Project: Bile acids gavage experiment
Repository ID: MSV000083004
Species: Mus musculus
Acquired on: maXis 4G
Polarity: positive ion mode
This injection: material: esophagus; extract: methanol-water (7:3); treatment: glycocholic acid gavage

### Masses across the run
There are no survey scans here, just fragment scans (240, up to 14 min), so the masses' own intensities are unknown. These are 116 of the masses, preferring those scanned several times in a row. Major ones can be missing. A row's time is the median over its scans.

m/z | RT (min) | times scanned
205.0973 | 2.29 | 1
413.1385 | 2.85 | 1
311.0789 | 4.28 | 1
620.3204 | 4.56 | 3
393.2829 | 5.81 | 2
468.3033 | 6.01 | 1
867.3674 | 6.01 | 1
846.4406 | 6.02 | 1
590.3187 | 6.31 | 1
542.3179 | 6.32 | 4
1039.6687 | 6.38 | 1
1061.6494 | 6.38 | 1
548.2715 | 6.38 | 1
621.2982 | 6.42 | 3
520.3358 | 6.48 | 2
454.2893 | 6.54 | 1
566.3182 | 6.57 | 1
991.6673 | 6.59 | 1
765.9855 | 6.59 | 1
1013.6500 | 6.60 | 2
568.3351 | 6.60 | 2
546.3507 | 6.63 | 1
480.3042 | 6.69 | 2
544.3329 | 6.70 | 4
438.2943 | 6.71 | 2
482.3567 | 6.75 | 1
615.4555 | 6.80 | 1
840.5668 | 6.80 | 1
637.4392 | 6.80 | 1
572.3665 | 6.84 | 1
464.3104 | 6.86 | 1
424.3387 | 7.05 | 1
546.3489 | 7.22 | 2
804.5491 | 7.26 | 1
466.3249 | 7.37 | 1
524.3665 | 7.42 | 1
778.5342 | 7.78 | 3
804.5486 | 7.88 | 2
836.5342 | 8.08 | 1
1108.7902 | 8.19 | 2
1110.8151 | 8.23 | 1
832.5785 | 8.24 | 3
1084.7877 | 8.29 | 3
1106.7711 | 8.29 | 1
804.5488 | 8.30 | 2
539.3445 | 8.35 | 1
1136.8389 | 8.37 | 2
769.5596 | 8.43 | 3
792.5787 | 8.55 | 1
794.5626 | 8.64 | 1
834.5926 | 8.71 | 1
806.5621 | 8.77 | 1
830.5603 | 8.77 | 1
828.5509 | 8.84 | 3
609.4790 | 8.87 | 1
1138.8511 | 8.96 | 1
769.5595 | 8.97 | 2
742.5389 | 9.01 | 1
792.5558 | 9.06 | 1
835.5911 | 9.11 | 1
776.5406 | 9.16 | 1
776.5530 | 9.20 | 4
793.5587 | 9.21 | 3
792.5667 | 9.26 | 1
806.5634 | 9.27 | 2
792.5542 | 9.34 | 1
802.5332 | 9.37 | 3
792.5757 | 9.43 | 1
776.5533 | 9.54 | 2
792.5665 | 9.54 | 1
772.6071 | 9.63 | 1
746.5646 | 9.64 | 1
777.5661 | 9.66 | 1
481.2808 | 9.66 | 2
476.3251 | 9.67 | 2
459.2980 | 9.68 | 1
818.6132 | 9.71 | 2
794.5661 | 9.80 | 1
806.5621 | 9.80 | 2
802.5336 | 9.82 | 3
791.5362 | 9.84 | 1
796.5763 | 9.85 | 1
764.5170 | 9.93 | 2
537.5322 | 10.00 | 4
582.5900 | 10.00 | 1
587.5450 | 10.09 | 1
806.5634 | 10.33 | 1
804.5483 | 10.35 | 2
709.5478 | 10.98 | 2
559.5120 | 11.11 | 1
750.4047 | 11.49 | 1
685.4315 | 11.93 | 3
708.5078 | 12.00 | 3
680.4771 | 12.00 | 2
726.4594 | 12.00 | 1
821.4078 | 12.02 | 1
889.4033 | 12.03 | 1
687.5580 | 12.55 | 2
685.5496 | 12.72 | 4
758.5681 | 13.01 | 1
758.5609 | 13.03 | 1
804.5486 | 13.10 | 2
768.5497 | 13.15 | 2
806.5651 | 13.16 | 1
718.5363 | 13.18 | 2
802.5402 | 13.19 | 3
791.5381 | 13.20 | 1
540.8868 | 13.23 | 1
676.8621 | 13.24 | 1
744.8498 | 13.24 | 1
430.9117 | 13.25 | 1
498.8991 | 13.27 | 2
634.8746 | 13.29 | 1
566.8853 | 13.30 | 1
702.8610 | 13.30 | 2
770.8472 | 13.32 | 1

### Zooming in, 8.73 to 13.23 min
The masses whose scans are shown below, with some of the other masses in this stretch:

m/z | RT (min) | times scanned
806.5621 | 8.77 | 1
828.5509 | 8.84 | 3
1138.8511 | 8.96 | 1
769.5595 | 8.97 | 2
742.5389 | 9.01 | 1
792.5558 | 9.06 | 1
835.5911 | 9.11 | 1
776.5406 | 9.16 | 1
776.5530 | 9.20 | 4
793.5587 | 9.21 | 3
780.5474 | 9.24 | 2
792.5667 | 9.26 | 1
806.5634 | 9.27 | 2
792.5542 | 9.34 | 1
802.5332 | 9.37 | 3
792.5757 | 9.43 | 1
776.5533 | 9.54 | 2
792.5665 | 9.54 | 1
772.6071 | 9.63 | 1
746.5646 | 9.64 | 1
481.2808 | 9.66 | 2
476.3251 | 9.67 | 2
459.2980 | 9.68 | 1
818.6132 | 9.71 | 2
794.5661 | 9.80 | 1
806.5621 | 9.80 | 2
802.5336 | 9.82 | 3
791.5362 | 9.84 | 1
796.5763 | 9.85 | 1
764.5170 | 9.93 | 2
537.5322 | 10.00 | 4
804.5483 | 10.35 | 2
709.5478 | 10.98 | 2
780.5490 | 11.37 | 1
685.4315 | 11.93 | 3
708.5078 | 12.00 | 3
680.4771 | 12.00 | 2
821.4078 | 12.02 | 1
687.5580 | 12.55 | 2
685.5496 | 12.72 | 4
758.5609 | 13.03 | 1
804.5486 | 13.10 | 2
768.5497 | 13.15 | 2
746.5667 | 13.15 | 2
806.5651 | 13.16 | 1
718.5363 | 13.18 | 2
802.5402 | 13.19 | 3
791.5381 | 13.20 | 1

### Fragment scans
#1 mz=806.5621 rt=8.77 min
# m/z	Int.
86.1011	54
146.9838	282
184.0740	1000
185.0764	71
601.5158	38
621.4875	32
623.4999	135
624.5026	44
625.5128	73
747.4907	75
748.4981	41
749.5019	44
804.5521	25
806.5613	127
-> Likely formula C46H80NO8P ([M+H]+, ion C46H81NO8P+). Confidence 0.95.
Peaks: 146.9838 C4H4O4P+ | 748.4981 C42H71NO8P+ (loss of C4H10) | 806.5613 C46H81NO8P+ precursor

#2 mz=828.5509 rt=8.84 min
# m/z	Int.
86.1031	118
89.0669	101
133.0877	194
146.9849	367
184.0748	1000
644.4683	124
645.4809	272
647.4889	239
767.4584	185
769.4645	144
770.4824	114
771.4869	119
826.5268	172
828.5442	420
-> Tentative composition C48H79NO8P+. Confidence 0.76. Likely class: Glycerophospholipids.
Peaks: 146.9849 C4H4O4P+ | 770.4824 C44H69NO8P+ (loss of C4H10) | 771.4869 C44H70NO8P+•

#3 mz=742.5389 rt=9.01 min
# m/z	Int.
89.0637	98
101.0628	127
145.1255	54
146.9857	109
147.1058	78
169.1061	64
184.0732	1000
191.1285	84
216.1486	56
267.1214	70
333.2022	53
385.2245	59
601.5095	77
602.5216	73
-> Probably PE 36:3, C41H76NO8P, as [M+H]+. A better scan would help confirm this. Confidence 0.74.
Peaks: 191.1285 C9H19O4+ | 267.1214 C14H19O5+

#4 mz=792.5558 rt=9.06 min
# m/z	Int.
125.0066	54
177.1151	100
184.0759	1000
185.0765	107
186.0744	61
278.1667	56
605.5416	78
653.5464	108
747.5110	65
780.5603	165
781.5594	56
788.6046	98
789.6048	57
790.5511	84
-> Tentative composition C45H79NO8P+.
Peaks: 177.1151 C11H15NO+•

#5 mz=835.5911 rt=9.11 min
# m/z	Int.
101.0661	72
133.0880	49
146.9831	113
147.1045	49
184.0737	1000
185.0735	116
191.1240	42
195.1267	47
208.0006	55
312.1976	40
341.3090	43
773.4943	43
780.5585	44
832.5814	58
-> Tentative composition C47H84N2O8P+. Confidence 0.80. Likely class: Glycerophospholipids.
Peaks: 208.0006 C5H7NO6P+ | 780.5585 C44H79NO8P+ (loss of C3H5N)

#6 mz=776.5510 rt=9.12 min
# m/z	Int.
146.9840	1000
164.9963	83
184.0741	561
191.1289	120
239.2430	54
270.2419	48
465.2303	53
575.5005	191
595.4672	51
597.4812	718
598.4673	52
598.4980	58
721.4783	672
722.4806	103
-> Tentative composition C45H79NO7P+.
Peaks: 146.9840 C4H4O4P+ | 191.1289 C9H19O4+ | 270.2419 C16H32NO2+

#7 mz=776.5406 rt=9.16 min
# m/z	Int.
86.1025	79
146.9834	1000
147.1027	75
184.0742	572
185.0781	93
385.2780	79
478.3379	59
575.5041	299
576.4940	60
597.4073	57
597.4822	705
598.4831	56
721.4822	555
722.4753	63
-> Tentative composition C41H79NO10P+. The call may need more than this one scan. Confidence 0.59.
Peaks: 146.9834 C4H4O4P+ | 147.1027 C7H15O3+ | 575.5041 C37H67O4+
Candidates for C41H78NO10P [M+H]+, with the chance of each: CCCCCCCCCC=CCCCCCCCC(=O)NC(COP(=O)(O)OCC(O)COC(=O)CCCCCCCCCCCCCCC)C(=O)O: 29% | other: 71%

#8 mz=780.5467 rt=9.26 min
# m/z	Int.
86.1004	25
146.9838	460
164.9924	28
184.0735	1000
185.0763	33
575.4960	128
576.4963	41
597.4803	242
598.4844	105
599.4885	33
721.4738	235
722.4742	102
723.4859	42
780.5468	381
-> Tentative composition C42H80NNaO8P+. Confidence 0.62.
Peaks: 146.9838 C4H4O4P+ | 721.4738 C39H71NaO8P+ (loss of C3H9N) | 780.5468 C42H80NNaO8P+ precursor

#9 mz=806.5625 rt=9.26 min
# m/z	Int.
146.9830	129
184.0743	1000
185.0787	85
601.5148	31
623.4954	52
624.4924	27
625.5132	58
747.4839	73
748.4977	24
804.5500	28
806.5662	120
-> Likely formula C46H80NO8P ([M+H]+, ion C46H81NO8P+). Confidence 0.94.

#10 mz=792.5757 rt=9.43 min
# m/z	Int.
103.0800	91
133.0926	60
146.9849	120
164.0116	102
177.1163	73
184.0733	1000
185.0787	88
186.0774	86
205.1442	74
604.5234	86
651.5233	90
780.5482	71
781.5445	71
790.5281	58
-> A weak lead: PS 36:0, C42H82NO10P, [M+H]+. A better scan would help confirm this. Confidence 0.61.
Peaks: 146.9849 C4H4O4P+ | 164.0116 C4H7NO4P+ | 205.1442 C10H21O4+ | 651.5233 C39H71O7+

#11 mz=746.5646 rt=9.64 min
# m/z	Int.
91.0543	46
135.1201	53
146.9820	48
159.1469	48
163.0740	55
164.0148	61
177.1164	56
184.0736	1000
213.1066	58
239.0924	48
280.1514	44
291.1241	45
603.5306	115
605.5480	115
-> The ion is C41H81NO8P+. Confidence 0.98.
Peaks: 91.0543 C7H7+ | 239.0924 C12H15O5+ | 291.1241 C16H19O5+ | 605.5480 C39H73O4+

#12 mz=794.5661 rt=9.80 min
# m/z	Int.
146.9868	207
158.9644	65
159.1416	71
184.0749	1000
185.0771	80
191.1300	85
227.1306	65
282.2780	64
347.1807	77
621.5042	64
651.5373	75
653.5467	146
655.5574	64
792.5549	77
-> The ion is C45H81NO8P+. Confidence 0.95.
Peaks: 282.2780 C18H36NO+ | 347.1807 C27H23+ | 621.5042 C38H70O4P+

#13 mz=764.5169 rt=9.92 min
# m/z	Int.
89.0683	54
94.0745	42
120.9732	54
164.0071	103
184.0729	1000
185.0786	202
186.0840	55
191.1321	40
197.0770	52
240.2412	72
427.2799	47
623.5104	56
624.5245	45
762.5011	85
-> Tentative composition C43H75NO8P+. Confidence 0.89.

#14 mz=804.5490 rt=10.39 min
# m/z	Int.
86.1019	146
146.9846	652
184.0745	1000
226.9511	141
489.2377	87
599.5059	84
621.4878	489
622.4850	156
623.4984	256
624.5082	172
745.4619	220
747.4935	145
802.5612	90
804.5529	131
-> Likely formula C46H78NO8P ([M+H]+, ion C46H79NO8P+). Confidence 0.76.
Peaks: 146.9846 C4H4O4P+ | 489.2377 C27H38O6P+ | 599.5059 C39H67O4+ | 747.4935 C43H72O8P+ (loss of C3H7N) | 804.5529 C46H79NO8P+ precursor

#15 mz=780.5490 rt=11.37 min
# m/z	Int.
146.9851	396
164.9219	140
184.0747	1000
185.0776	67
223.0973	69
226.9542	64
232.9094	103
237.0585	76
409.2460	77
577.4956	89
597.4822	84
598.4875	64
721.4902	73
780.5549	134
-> Likely formula C44H78NO8P ([M+H]+, ion C44H79NO8P+). Confidence 0.88.
Peaks: 146.9851 C4H4O4P+ | 223.0973 C12H15O4+ | 780.5549 C44H79NO8P+ precursor

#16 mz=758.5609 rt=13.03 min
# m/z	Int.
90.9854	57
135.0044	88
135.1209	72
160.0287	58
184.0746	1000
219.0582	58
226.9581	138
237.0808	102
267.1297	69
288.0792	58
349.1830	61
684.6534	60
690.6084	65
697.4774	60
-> Level 3: PC 34:2 | C42H80NO8P | [M+H]+.

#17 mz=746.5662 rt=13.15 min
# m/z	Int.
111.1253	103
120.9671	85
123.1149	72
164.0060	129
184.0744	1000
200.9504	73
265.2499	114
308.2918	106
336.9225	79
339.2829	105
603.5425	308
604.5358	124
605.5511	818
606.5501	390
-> The ion is C41H81NO8P+. Confidence 1.00.
Peaks: 605.5511 C39H73O4+

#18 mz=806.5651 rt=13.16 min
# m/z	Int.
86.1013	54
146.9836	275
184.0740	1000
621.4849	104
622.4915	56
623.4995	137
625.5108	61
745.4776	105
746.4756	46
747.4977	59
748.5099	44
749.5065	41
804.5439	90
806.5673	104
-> Likely formula C46H80NO8P ([M+H]+, ion C46H81NO8P+). Confidence 0.93.
Peaks: 146.9836 C4H4O4P+ | 747.4977 C43H72O8P+ (loss of C3H9N) | 806.5673 C46H81NO8P+ precursor

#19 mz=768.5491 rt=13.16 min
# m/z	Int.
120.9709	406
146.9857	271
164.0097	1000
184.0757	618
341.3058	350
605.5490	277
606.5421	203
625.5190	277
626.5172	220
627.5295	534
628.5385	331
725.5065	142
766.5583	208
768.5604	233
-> The ion is C41H80NNaO8P+. Another ion of the same compound would help confirm this. Confidence 0.96.
Peaks: 341.3058 C21H41O3+ | 627.5295 C39H72NaO4+ | 628.5385 C35H76NNaO4P+ | 725.5065 C39H75NaO8P+ (loss of C2H5N)

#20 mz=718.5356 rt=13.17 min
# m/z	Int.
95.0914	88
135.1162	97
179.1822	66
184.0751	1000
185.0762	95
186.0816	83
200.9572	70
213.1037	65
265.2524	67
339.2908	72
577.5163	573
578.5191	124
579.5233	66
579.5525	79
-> The ion is C39H77NO8P+. Confidence 0.98.
Peaks: 135.1162 C10H15+ | 265.2524 C18H33O+ | 339.2908 C21H39O3+ | 577.5163 C37H69O4+

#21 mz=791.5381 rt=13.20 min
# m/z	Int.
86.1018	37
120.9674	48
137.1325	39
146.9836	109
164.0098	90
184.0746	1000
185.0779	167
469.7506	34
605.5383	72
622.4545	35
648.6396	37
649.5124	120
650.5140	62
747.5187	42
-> Tentative composition C45H77NO8P+. What was isolated is the M+1 isotope of that ion. Confidence 0.67.

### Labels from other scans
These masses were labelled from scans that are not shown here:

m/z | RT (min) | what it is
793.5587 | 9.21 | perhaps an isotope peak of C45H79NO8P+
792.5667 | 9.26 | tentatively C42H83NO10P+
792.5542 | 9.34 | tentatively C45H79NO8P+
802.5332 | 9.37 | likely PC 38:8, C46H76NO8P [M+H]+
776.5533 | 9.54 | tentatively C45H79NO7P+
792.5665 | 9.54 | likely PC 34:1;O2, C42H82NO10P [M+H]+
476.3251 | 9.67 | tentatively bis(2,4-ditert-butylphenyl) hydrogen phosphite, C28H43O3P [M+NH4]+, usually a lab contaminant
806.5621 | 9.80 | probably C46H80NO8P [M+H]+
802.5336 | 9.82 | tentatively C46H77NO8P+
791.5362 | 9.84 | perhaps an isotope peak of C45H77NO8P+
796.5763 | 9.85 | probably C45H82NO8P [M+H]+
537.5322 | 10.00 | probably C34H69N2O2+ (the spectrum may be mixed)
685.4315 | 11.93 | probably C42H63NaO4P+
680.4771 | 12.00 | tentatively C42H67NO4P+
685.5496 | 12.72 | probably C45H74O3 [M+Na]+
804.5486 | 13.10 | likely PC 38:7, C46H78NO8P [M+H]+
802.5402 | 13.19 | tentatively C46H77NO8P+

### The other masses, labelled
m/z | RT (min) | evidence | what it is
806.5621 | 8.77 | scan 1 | probably C46H80NO8P [M+H]+
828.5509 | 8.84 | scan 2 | tentatively C48H79NO8P+
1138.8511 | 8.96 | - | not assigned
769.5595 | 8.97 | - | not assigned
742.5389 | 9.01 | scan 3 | likely PE 36:3, C41H76NO8P [M+H]+
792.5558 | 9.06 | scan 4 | tentatively C45H79NO8P+
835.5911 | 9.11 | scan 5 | tentatively C47H84N2O8P+
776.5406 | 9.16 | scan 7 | tentatively C41H79NO10P+
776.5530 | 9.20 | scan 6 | tentatively C45H79NO7P+
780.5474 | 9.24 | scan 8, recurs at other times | tentatively C42H80NNaO8P+ (perhaps background, or a peak's tail)
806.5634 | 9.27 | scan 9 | probably C46H80NO8P [M+H]+
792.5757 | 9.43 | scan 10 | tentatively PS 36:0, C42H82NO10P [M+H]+
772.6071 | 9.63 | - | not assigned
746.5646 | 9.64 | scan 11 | C41H81NO8P+
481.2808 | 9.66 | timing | probably [M+Na]+ of the molecule that gives 476.3251 (C28H43O3P), usually a lab contaminant
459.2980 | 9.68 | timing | probably [M+H]+ of the molecule that gives 476.3251 (C28H43O3P), usually a lab contaminant
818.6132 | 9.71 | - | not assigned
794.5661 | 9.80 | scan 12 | C45H81NO8P+
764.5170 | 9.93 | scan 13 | tentatively C43H75NO8P+
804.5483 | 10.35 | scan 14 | probably C46H78NO8P [M+H]+
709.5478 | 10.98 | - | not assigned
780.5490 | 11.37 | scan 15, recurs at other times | probably C44H78NO8P [M+H]+ (perhaps background, or a peak's tail)
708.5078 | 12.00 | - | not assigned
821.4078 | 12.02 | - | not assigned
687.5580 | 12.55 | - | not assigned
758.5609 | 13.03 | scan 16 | PC 34:2, C42H80NO8P [M+H]+
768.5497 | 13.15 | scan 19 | probably C41H80NNaO8P+
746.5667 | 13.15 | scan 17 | C41H81NO8P+
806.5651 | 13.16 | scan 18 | probably C46H80NO8P [M+H]+
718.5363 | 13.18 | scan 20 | C39H77NO8P+
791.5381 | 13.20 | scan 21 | perhaps an isotope peak of C45H77NO8P+

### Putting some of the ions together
- At 9.67 min, 3 masses probably come from one molecule, tentatively bis(2,4-ditert-butylphenyl) hydrogen phosphite (C28H43O3P), usually a lab contaminant: 476.3251 [M+NH4]+, 459.2980 [M+H]+ and 481.2808 [M+Na]+.